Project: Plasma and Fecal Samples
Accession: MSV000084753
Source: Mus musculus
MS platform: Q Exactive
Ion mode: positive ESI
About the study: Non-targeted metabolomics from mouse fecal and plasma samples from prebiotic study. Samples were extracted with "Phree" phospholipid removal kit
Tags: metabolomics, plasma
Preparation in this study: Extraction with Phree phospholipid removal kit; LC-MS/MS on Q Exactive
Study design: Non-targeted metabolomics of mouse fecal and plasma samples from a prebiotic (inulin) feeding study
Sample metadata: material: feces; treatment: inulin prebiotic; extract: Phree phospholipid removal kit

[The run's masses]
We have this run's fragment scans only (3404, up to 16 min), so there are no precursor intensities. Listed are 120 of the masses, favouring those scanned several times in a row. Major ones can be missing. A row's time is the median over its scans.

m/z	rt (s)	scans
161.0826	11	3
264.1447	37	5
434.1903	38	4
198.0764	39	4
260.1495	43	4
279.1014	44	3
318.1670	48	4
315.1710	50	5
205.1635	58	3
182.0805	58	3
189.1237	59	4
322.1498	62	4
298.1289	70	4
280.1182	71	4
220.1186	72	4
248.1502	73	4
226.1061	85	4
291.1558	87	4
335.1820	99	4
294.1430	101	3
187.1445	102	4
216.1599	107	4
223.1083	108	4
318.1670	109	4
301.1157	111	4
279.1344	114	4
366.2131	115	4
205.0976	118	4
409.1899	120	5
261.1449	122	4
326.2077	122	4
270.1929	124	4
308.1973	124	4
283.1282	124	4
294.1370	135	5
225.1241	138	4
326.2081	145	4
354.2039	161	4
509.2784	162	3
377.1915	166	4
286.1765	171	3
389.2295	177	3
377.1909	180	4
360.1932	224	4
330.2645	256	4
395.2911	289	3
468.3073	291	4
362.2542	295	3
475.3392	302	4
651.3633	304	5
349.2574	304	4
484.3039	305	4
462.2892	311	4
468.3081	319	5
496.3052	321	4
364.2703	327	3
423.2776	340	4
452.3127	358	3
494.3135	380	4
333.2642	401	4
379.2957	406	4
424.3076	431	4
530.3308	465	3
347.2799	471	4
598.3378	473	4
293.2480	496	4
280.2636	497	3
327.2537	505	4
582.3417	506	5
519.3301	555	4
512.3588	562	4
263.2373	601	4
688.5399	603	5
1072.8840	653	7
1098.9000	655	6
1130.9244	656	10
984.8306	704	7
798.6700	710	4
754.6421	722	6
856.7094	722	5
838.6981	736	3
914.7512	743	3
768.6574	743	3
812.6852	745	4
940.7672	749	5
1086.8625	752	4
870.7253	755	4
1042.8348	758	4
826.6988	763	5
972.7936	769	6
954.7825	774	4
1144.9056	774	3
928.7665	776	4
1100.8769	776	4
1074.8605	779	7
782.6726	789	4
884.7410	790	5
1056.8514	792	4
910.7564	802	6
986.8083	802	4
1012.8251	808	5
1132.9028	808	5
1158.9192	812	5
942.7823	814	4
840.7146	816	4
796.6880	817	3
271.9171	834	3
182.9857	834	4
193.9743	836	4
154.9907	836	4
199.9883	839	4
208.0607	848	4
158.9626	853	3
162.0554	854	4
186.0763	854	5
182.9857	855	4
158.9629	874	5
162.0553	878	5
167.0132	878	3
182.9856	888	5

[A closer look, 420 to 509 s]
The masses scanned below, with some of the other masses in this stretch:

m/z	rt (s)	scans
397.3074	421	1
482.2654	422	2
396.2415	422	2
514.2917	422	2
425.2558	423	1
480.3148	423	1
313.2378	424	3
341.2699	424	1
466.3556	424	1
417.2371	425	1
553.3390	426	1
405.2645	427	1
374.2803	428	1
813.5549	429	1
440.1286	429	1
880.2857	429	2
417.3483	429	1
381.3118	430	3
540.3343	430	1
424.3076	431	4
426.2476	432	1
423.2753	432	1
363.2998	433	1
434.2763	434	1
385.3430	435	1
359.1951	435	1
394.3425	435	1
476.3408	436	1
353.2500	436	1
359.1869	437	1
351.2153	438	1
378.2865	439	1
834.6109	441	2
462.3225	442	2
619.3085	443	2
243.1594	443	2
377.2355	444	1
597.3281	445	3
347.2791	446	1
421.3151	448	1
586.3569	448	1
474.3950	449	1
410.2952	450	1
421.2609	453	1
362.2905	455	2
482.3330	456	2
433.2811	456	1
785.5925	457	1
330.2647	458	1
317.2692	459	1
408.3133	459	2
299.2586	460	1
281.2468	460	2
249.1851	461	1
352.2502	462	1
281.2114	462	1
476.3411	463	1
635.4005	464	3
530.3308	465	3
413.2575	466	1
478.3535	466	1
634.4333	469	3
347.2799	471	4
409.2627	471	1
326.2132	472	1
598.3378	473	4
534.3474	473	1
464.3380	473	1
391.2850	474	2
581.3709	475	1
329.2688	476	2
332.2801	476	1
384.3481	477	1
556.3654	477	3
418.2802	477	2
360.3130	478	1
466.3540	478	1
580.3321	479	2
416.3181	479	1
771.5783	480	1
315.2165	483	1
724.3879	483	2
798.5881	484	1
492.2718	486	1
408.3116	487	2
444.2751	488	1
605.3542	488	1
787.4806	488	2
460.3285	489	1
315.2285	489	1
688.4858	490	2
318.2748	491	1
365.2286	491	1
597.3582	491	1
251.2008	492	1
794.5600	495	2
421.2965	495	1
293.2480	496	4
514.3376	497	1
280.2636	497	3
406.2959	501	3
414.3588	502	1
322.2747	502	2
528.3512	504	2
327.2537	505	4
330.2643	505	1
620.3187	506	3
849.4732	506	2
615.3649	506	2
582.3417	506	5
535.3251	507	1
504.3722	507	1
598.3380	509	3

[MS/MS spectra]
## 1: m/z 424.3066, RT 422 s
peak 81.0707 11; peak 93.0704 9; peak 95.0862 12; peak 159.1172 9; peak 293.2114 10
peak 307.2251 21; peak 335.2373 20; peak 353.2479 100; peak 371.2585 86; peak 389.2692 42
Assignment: Composition C24H42NO5+; not identified further. Confidence 1.00. Likely class: Steroids and steroid derivatives.
Peak assignments: 81.0707 C6H9+ | 93.0704 C7H9+ | 95.0862 C7H11+ | 159.1172 C12H15+ | 293.2114 C18H29O3+ | 335.2373 C24H31O+ | 353.2479 C24H33O2+ | 371.2585 C24H35O3+ (2 H2O + NH3 lost) | 389.2692 C24H37O4+ (H2O + NH3 lost)

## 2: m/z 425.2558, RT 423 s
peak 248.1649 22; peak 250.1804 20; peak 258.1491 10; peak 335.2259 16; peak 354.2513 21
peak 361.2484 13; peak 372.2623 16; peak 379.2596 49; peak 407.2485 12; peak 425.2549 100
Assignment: Formula: undetermined. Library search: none.

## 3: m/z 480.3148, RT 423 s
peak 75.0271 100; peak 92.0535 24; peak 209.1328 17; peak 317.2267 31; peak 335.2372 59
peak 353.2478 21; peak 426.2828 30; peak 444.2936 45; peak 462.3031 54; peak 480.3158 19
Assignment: Composition C27H46NO4S+; not identified further. Confidence 1.00. Likely class: Steroids and steroid derivatives.
Peak assignments: 75.0271 C3H7S+ | 92.0535 C3H10NS+ | 209.1328 C16H17+ | 317.2267 C24H29+ | 335.2372 C24H31O+ | 353.2478 C24H33O2+ | 426.2828 C27H40NOS+ (3 H2O lost) | 444.2936 C27H42NO2S+ (2 H2O lost) | 462.3031 C27H44NO3S+ (H2O lost) | 480.3158 C27H46NO4S+ precursor

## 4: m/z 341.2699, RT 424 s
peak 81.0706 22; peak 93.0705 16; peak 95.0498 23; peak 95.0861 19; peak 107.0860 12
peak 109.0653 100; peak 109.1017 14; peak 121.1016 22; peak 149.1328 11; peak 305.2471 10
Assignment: Composition C20H37O4+; not identified further. Confidence 1.00.
Peak assignments: 81.0706 C6H9+ | 93.0705 C7H9+ | 95.0498 C6H7O+ | 95.0861 C7H11+ | 107.0860 C8H11+ | 109.0653 C7H9O+ | 109.1017 C8H13+ | 121.1016 C9H13+ | 149.1328 C11H17+ | 305.2471 C20H33O2+ (2 H2O lost)

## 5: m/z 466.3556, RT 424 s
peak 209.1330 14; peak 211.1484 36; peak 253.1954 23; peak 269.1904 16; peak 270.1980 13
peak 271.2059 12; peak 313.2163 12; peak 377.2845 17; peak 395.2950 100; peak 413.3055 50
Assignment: Composition C27H48NO5+; not identified further. Confidence 1.00. Likely class: Steroids and steroid derivatives.
Peak assignments: 209.1330 C16H17+ | 211.1484 C16H19+ | 253.1954 C19H25+ | 377.2845 C27H37O+ | 395.2950 C27H39O2+ | 413.3055 C27H41O3+ (2 H2O + NH3 lost)

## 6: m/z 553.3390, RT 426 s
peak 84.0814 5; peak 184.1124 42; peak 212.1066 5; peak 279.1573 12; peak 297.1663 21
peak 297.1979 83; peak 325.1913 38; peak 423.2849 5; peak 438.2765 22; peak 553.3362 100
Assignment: Fragments with one fitting formula: 84.0814 C5H10N+. Formula: undetermined. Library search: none.

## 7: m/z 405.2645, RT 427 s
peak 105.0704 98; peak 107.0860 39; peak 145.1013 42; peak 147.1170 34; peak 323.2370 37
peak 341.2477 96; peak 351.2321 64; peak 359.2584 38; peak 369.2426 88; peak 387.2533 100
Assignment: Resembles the [M+H]+ spectrum of 12-Ketolithocholic acid (CC(CCC(=O)O)C1CCC2C3CCC4CC(O)CCC4(C)C3CC(=O)C12C, m/z 391.2843); the precursor differs by +O -H2. Likely C24H36O5, observed as [M+H]+. The link is tentative.
Peak assignments: 105.0704 C8H9+ | 107.0860 C8H11+ | 145.1013 C11H13+ | 147.1170 C11H15+ | 323.2370 C23H31O+ | 341.2477 C23H33O2+ (CH2O2 + H2O lost) | 351.2321 C24H31O2+ (3 H2O lost) | 369.2426 C24H33O3+ (2 H2O lost) | 387.2533 C24H35O4+ (H2O lost)

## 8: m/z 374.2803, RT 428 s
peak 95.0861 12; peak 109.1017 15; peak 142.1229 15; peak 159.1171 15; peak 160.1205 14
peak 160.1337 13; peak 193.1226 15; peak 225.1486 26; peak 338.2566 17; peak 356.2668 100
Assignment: Fragments with one fitting formula: 160.1337 C8H18NO2+, 159.1171 C12H15+, 109.1017 C8H13+, 95.0861 C7H11+. Formula: undetermined. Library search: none.

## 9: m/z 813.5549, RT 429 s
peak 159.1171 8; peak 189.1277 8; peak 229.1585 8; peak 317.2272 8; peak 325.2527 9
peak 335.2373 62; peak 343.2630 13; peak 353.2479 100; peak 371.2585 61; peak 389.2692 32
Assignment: Composition C48H77O10+; not identified further. Confidence 0.92. Likely class: Steroids and steroid derivatives.
Peak assignments: 159.1171 C12H15+ | 189.1277 C13H17O+ | 229.1585 C16H21O+ | 317.2272 C24H29+ | 325.2527 C23H33O+ | 335.2373 C24H31O+ | 343.2630 C23H35O2+ | 353.2479 C24H33O2+ | 371.2585 C24H35O3+ | 389.2692 C24H37O4+

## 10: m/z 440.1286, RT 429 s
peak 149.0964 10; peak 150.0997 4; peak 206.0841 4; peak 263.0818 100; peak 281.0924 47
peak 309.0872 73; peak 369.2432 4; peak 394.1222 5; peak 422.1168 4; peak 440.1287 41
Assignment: Ion C22H22N3O5S+, likely [M+H]+ of C22H21N3O5S; structure open. Confidence 0.97.
Structure candidates for C22H21N3O5S [M+H]+, most likely first: CSCCC(NC(=O)c1cc2c([nH]c3ccccc32)c(-c2ccc(CO)o2)n1)C(=O)O (in silico): 18% | none of these: 82%
Peak assignments: 149.0964 C10H13O+ | 263.0818 C16H11N2O2+ | 281.0924 C16H13N2O3+ | 309.0872 C17H13N2O4+ | 394.1222 C21H20N3O3S+ (CH2O2 lost) | 440.1287 C22H22N3O5S+ precursor

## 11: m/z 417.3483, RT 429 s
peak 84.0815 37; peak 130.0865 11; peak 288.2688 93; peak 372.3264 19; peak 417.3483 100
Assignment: Level 4: C26H44N2O2 | [M+H]+.
Peak assignments: 84.0815 C5H10N+ | 130.0865 C6H12NO2+ | 288.2688 C20H34N+ | 372.3264 C25H42NO+ (CH3NO lost) | 417.3483 C26H45N2O2+ precursor

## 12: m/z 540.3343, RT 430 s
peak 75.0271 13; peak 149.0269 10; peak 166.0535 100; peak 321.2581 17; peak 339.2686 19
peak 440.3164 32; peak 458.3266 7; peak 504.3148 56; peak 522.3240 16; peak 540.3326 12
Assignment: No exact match. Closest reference: Met-CDCA, CSCCC(NC(=O)CCC(C)C1CCC2C3C(O)CC4CC(O)CCC4(C)C3CCC12C)C(=O)O ([M+H]+ 524.3404), shifted by +15.9949 (+O). So [M+H]+ of C29H49NO6S. The formula is firmer than the structure.
Peak assignments: 149.0269 C5H9O3S+ | 166.0535 C5H12NO3S+ | 339.2686 C24H35O+ | 440.3164 C28H42NO3+ | 504.3148 C29H46NO4S+ (2 H2O lost) | 522.3240 C29H48NO5S+ (H2O lost) | 540.3326 C29H50NO6S+ precursor

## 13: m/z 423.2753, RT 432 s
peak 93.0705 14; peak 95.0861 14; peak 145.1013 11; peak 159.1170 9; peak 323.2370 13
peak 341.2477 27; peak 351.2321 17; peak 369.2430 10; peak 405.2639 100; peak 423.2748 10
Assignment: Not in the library, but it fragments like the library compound (CC(CCC(=O)O)C1CCC2C3C(=O)C(O)C4CC(O)CCC4(C)C3CCC12C) offset by +15.9949 = +O. So [M+H]+ of C24H38O6. Treat the relationship as a lead only.
Peak assignments: 93.0705 C7H9+ | 95.0861 C7H11+ | 145.1013 C11H13+ | 159.1170 C12H15+ | 323.2370 C23H31O+ | 351.2321 C24H31O2+ | 369.2430 C24H33O3+ (3 H2O lost) | 405.2639 C24H37O5+ (H2O lost) | 423.2748 C24H39O6+ precursor

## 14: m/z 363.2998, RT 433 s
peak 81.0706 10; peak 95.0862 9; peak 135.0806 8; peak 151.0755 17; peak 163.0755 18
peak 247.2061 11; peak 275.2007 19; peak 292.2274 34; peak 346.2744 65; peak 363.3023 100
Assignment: Composition C22H39N2O2+; not identified further. Confidence 0.97.
Peak assignments: 81.0706 C6H9+ | 95.0862 C7H11+ | 135.0806 C9H11O+ | 151.0755 C9H11O2+ | 163.0755 C10H11O2+ | 247.2061 C17H27O+ | 275.2007 C18H27O2+ (C4H12N2 lost) | 292.2274 C18H30NO2+ (C4H9N lost) | 346.2744 C22H36NO2+ (NH3 lost) | 363.3023 C22H39N2O2+ precursor

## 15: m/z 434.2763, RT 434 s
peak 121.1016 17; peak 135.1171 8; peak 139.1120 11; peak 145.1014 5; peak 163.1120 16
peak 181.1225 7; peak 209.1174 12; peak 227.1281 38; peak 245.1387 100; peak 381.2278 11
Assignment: Ion C21H40NO8+, likely [M+NH4]+ of C21H36O8; structure open. Confidence 0.90.
Peak assignments: 121.1016 C9H13+ | 135.1171 C10H15+ | 139.1120 C9H15O+ | 145.1014 C11H13+ | 163.1120 C11H15O+ | 181.1225 C11H17O2+ | 209.1174 C12H17O3+ | 227.1281 C12H19O4+ | 245.1387 C12H21O5+ | 381.2278 C21H33O6+ (2 H2O + NH3 lost)

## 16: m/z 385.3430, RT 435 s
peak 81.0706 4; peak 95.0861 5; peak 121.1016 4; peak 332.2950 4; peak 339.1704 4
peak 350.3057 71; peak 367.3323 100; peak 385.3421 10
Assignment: Ion C22H45N2O3+, likely [M+H]+ of C22H44N2O3; structure open. Confidence 0.97.
Peak assignments: 81.0706 C6H9+ | 95.0861 C7H11+ | 350.3057 C22H40NO2+ (H2O + NH3 lost) | 367.3323 C22H43N2O2+ (H2O lost) | 385.3421 C22H45N2O3+ precursor

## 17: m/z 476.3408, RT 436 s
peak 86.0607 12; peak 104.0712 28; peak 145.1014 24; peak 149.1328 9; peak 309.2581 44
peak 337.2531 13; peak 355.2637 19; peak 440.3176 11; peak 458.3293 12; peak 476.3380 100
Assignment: Mass differences fit H2O to 458.3293. Fragments with one fitting formula: 149.1328 C11H17+, 145.1014 C11H13+, 104.0712 C4H10NO2+, 86.0607 C4H8NO+. Formula: undetermined. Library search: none.

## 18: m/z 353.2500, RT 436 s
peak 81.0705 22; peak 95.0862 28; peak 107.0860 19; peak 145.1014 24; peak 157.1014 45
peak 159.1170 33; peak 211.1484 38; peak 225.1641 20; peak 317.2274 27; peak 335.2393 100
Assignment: Mass differences fit H2O to 335.2393. Fragments with one fitting formula: 145.1014 C11H13+, 107.0860 C8H11+, 95.0862 C7H11+, 81.0705 C6H9+. Formula: undetermined. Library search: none.

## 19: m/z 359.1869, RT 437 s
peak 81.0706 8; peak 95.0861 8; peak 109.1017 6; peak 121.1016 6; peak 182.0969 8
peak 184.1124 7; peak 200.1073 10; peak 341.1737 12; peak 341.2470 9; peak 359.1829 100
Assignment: Fragments with one fitting formula: 121.1016 C9H13+, 109.1017 C8H13+, 95.0861 C7H11+, 81.0706 C6H9+. Formula: undetermined. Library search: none.

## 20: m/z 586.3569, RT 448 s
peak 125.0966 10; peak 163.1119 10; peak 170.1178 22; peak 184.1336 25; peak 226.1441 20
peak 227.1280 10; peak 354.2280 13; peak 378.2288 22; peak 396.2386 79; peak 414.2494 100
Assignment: Fragments with one fitting formula: 125.0966 C8H13O+. Tentative formulas, best first: C30H52NO10+, score 0.22; C34H52NO5S+, score 0.18. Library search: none.

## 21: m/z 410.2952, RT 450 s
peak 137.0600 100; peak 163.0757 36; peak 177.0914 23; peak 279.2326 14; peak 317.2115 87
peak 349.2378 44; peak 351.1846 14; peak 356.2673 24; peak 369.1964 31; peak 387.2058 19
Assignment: Formula: undetermined. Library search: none.

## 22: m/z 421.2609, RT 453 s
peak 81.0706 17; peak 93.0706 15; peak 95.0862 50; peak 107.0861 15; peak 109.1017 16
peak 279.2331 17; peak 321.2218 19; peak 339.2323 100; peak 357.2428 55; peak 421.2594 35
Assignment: Ion C24H37O6+, likely [M+H]+ of C24H36O6; structure open. Confidence 0.87. Likely class: Steroids and steroid derivatives.
Peak assignments: 81.0706 C6H9+ | 93.0706 C7H9+ | 95.0862 C7H11+ | 107.0861 C8H11+ | 109.1017 C8H13+ | 279.2331 C18H31O2+ | 321.2218 C23H29O+ | 339.2323 C23H31O2+ | 357.2428 C23H33O3+ (CH2O2 + H2O lost) | 421.2594 C24H37O6+ precursor

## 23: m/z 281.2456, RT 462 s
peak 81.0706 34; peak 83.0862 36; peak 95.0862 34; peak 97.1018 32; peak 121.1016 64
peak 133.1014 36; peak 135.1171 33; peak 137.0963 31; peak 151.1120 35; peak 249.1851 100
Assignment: Fragments with one fitting formula: 81.0706 C6H9+. Formula: undetermined. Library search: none.

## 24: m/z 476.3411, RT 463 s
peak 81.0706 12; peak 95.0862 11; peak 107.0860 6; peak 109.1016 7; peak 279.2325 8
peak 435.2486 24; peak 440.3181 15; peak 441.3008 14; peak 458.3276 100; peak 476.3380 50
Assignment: Fragments with one fitting formula: 109.1016 C8H13+, 107.0860 C8H11+, 95.0862 C7H11+, 81.0706 C6H9+. Formula: undetermined. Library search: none.

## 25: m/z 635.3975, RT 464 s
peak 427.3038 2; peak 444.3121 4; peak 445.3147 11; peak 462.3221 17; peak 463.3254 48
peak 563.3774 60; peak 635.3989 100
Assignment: Ion C30H60NaO12+, likely [M+Na]+ of C30H60O12; structure open. This ion alone may not settle the call. Confidence 0.78.
Peak assignments: 463.3254 C24H47O8+ | 635.3989 C30H60NaO12+ precursor

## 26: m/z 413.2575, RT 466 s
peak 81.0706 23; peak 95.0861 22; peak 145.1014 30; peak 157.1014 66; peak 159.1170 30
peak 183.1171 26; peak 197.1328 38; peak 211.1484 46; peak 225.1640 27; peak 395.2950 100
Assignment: Fragments with one fitting formula: 159.1170 C12H15+, 157.1014 C12H13+, 145.1014 C11H13+, 95.0861 C7H11+, 81.0706 C6H9+. Formula: undetermined. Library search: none.

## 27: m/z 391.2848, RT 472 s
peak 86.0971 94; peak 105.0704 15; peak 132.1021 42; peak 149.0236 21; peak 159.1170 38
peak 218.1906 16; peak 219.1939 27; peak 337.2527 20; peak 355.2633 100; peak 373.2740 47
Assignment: Mass differences fit H2O to 373.2740, 2 H2O to 355.2633, 3 H2O to 337.2527. Fragments with one fitting formula: 159.1170 C12H15+, 105.0704 C8H9+, 86.0971 C5H12N+. Often a marker: 86.0971 (leucine or isoleucine immonium); isomers are possible. Formula: undetermined. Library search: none.

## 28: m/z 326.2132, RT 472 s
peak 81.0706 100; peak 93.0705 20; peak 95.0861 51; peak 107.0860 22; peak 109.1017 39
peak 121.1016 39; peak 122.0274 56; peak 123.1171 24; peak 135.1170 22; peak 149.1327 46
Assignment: Likely S-farnesylcysteine, CC(C)=CCCC(C)=CCCC(C)=CCSCC(N)C(=O)O (C18H31NO2S, [M+H]+). Confidence 0.70. Likely class: Prenol lipids.
Structure candidates for C18H31NO2S [M+H]+, most likely first: S-farnesylcysteine, CC(C)=CCCC(C)=CCCC(C)=CCSCC(N)C(=O)O: 70% | CC(C)=CCCC(C)=CCCC(C)=CCNC(CS)C(=O)O: 8% | none of these: 22%
Peak assignments: 81.0706 C6H9+ | 93.0705 C7H9+ | 95.0861 C7H11+ | 107.0860 C8H11+ | 109.1017 C8H13+ | 121.1016 C9H13+ | 122.0274 C3H8NO2S+ | 123.1171 C9H15+ (piece *C=C(C)CCC=C(C)C) | 135.1170 C10H15+ | 149.1327 C11H17+

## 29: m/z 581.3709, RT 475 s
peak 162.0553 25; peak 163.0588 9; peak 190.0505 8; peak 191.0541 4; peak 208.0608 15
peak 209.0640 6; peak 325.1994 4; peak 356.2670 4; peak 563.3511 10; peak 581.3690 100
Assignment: Formula: undetermined. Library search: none.

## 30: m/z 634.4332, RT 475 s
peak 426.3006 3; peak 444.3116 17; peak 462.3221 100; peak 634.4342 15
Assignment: Tentative formulas, best first: C36H60NO8+, score 0.66. Assuming C36H60NO8+: fragments: 462.3221 C27H44NO5+, 444.3116 C27H42NO4+. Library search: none.

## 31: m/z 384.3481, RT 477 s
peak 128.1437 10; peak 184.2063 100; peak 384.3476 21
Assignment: Tentative composition C23H46NO3+. Confidence 0.59.
Peak assignments: 128.1437 C8H18N+ | 184.2063 C12H26N+ | 384.3476 C23H46NO3+ precursor

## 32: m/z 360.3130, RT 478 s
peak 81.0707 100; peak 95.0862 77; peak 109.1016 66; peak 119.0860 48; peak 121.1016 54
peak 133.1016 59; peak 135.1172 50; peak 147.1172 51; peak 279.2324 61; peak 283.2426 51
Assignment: Ion C20H42NO4+, likely [M+NH4]+ of C20H38O4; structure open. This scan alone may not settle the call. Confidence 0.74.
Peak assignments: 81.0707 C6H9+ | 95.0862 C7H11+ | 109.1016 C8H13+ | 119.0860 C9H11+ | 121.1016 C9H13+ | 133.1016 C10H13+ | 135.1172 C10H15+ | 147.1172 C11H15+ | 279.2324 C18H31O2+

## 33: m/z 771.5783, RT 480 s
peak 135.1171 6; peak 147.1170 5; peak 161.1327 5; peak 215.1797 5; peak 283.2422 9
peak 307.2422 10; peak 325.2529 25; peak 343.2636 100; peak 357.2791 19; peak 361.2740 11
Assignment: Fragments with one fitting formula: 161.1327 C12H17+, 135.1171 C10H15+. Formula: undetermined. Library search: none.

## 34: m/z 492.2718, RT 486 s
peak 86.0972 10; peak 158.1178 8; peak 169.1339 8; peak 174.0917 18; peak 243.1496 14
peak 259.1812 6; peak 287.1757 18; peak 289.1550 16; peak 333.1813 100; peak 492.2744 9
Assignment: Tentative composition C25H38N3O7+. Confidence 0.52.
Peak assignments: 86.0972 C5H12N+ | 158.1178 C8H16NO2+ | 169.1339 C9H17N2O+ | 174.0917 C11H12NO+ | 243.1496 C15H19N2O+ | 259.1812 C16H23N2O+ | 287.1757 C17H23N2O2+ | 289.1550 C16H21N2O3+ | 333.1813 C18H25N2O4+ | 492.2744 C25H38N3O7+ precursor

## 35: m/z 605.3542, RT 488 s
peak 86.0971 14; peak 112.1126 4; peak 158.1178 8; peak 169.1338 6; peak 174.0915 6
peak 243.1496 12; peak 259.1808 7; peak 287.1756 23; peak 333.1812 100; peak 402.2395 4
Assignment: Tentative composition C31H49N4O8+. Confidence 0.59.
Peak assignments: 86.0971 C5H12N+ | 158.1178 C8H16NO2+ | 169.1338 C9H17N2O+ | 174.0915 C11H12NO+ | 243.1496 C15H19N2O+ | 259.1808 C16H23N2O+ | 287.1756 C17H23N2O2+ | 333.1812 C18H25N2O4+

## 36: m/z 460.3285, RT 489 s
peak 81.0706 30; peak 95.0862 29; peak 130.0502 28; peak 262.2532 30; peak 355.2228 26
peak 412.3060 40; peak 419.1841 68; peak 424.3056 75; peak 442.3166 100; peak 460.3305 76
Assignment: Tentative composition C24H46NO7+. This scan alone may not settle the call. Confidence 0.79.
Peak assignments: 81.0706 C6H9+ | 95.0862 C7H11+ | 130.0502 C5H8NO3+ | 262.2532 C18H32N+ | 412.3060 C23H42NO5+ (CH4O2 lost) | 424.3056 C24H42NO5+ (2 H2O lost) | 442.3166 C24H44NO6+ (H2O lost) | 460.3305 C24H46NO7+ precursor

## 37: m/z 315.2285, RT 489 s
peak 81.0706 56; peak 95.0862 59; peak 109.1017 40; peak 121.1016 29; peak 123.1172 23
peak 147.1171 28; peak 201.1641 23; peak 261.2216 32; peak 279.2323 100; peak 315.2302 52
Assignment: Tentative composition C19H32NaO2+. Confidence 0.75.
Peak assignments: 81.0706 C6H9+ | 95.0862 C7H11+ | 109.1017 C8H13+ | 121.1016 C9H13+ | 123.1172 C9H15+ | 147.1171 C11H15+ | 201.1641 C15H21+ | 261.2216 C18H29O+ (CH3NaO lost) | 279.2323 C18H31O2+ (CHNa lost) | 315.2302 C19H32NaO2+ precursor

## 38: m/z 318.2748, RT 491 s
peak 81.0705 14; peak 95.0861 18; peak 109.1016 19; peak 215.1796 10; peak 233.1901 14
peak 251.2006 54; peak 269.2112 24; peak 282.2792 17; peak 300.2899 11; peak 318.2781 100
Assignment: Fragments with one fitting formula: 109.1016 C8H13+, 95.0861 C7H11+, 81.0705 C6H9+. Tentative formulas, best first: C16H36N3O3+, score 0.15. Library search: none.

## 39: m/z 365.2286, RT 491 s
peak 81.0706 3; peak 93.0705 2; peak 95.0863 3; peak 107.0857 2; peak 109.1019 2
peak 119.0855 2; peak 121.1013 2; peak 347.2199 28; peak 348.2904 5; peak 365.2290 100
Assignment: Ion C19H34NaO5+, likely [M+Na]+ of C19H34O5; structure open. Confidence 0.71.
Peak assignments: 81.0706 C6H9+ | 93.0705 C7H9+ | 95.0863 C7H11+ | 107.0857 C8H11+ | 109.1019 C8H13+ | 119.0855 C9H11+ | 121.1013 C9H13+ | 347.2199 C19H32NaO4+ (H2O lost) | 365.2290 C19H34NaO5+ precursor

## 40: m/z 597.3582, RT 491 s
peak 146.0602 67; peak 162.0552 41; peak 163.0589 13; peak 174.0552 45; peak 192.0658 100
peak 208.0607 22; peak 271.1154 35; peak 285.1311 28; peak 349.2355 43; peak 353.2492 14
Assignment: Formula: undetermined. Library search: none.

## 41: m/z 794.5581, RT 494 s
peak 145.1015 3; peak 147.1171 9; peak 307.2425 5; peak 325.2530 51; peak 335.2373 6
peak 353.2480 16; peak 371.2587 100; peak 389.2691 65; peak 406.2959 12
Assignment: [2M+NH4]+ of C24H36O4; best candidate, uncertain: 3,12-Diketocholanic acid, CC(CCC(=O)O)C1CCC2C3CCC4CC(=O)CCC4(C)C3CC(=O)C12C. Confidence 0.67. Likely class: Steroids and steroid derivatives. This ion alone may not settle the call.
Peak assignments: 147.1171 C11H15+ | 307.2425 C23H31+ | 325.2530 C23H33O+ | 335.2373 C24H31O+ | 353.2480 C24H33O2+ | 371.2587 C24H35O3+ | 389.2691 C24H37O4+ | 406.2959 C24H40NO4+

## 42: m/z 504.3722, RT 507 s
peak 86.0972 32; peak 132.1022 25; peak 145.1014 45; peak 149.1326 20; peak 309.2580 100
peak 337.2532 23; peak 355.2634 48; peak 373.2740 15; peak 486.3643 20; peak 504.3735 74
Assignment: Fragments with one fitting formula: 149.1326 C11H17+, 145.1014 C11H13+, 86.0972 C5H12N+. Often a marker: 86.0972 (leucine or isoleucine immonium); isomers are possible. Formula: undetermined. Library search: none.

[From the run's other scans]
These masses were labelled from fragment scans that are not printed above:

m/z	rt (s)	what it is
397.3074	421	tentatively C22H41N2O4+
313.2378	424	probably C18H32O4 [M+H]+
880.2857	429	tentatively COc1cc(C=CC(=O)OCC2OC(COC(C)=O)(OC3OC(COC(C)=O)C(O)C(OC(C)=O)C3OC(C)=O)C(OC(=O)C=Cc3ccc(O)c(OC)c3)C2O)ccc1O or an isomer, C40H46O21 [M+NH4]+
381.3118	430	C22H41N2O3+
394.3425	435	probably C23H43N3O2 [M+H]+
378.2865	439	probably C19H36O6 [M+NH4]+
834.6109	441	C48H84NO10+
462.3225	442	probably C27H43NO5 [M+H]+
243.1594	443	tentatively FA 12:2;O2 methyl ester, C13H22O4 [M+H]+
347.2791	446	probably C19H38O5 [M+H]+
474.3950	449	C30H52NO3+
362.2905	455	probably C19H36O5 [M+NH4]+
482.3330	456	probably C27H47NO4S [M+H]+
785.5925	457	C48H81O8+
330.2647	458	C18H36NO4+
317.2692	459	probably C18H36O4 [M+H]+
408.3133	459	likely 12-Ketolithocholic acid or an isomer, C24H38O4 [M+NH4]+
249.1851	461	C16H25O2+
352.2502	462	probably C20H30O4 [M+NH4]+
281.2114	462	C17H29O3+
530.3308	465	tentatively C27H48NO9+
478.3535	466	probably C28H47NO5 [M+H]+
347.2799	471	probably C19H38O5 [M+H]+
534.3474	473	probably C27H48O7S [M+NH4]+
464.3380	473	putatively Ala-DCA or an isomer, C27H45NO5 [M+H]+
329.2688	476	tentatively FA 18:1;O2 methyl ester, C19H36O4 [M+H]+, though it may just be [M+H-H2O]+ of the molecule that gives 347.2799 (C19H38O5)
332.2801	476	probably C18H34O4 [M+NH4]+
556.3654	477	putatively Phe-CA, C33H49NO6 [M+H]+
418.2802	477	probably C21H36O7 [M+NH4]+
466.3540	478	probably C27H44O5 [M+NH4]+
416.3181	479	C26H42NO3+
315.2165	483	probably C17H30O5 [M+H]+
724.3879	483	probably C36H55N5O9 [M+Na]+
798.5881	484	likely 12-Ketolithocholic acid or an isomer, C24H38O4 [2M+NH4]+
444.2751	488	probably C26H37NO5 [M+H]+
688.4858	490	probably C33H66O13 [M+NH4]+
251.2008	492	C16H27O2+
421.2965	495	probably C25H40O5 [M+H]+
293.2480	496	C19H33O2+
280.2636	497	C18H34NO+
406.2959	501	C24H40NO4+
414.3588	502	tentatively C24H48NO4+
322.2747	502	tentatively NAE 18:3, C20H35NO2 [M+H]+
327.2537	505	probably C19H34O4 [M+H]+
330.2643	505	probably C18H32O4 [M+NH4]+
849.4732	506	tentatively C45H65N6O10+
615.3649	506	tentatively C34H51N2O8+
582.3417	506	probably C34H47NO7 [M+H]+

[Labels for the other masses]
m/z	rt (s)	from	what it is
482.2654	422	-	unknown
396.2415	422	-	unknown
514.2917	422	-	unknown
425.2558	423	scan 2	unknown
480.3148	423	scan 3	C27H46NO4S+
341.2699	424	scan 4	C20H37O4+
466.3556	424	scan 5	C27H48NO5+
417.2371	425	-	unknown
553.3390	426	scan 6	unknown
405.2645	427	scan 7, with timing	probably [M+H-H2O]+ of the molecule that gives 423.2753 (C24H38O6)
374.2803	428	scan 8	unknown
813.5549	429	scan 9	C48H77O10+
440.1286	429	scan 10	probably C22H21N3O5S [M+H]+
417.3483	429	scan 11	probably C26H44N2O2 [M+H]+
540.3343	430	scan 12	probably C29H49NO6S [M+H]+
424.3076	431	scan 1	C24H42NO5+
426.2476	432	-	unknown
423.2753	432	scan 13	probably C24H38O6 [M+H]+
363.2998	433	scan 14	C22H39N2O2+
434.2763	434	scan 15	probably C21H36O8 [M+NH4]+
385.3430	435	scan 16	probably C22H44N2O3 [M+H]+
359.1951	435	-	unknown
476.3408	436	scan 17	unknown
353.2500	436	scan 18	unknown
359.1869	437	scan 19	unknown
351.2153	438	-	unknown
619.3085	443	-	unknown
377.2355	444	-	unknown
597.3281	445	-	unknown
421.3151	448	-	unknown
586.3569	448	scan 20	unknown
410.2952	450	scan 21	unknown
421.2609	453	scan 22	probably C24H36O6 [M+H]+
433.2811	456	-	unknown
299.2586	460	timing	probably [M+H-H2O]+ of the molecule that gives 317.2692 (C18H36O4)
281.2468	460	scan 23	unknown
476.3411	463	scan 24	unknown
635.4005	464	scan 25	probably C30H60O12 [M+Na]+
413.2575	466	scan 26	unknown
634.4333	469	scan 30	unknown
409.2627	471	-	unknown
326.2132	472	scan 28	likely S-farnesylcysteine, C18H31NO2S [M+H]+
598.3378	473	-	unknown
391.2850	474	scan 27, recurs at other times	unknown (perhaps background, or a peak's tail)
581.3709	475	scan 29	unknown
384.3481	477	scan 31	tentatively C23H46NO3+
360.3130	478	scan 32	probably C20H38O4 [M+NH4]+
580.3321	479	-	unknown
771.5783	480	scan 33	unknown
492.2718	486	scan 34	tentatively C25H38N3O7+
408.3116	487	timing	probably [M+NH4]+ of the molecule that gives 798.5881 (likely 12-Ketolithocholic acid or an isomer)
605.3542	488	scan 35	tentatively C31H49N4O8+
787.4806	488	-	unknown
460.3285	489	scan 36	tentatively C24H46NO7+
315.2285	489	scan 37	tentatively C19H32NaO2+
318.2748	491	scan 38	unknown
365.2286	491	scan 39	probably C19H34O5 [M+Na]+
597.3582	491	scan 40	unknown
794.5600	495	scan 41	tentatively 3,12-Diketocholanic acid, C24H36O4 [2M+NH4]+
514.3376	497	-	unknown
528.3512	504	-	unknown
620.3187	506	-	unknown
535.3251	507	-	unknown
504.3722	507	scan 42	unknown
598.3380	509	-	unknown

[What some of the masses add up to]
- At 432 s, 2 masses probably come from one molecule, C24H38O6: 423.2753 [M+H]+ and 405.2645 [M+H-H2O]+.
- At 459 s, 2 masses probably come from one molecule, C18H36O4: 317.2692 [M+H]+ and 299.2586 [M+H-H2O]+.
- At 484 s, 2 masses probably come from one molecule, likely 12-Ketolithocholic acid or an isomer (C24H38O4): 798.5881 [2M+NH4]+ and 408.3116 [M+NH4]+.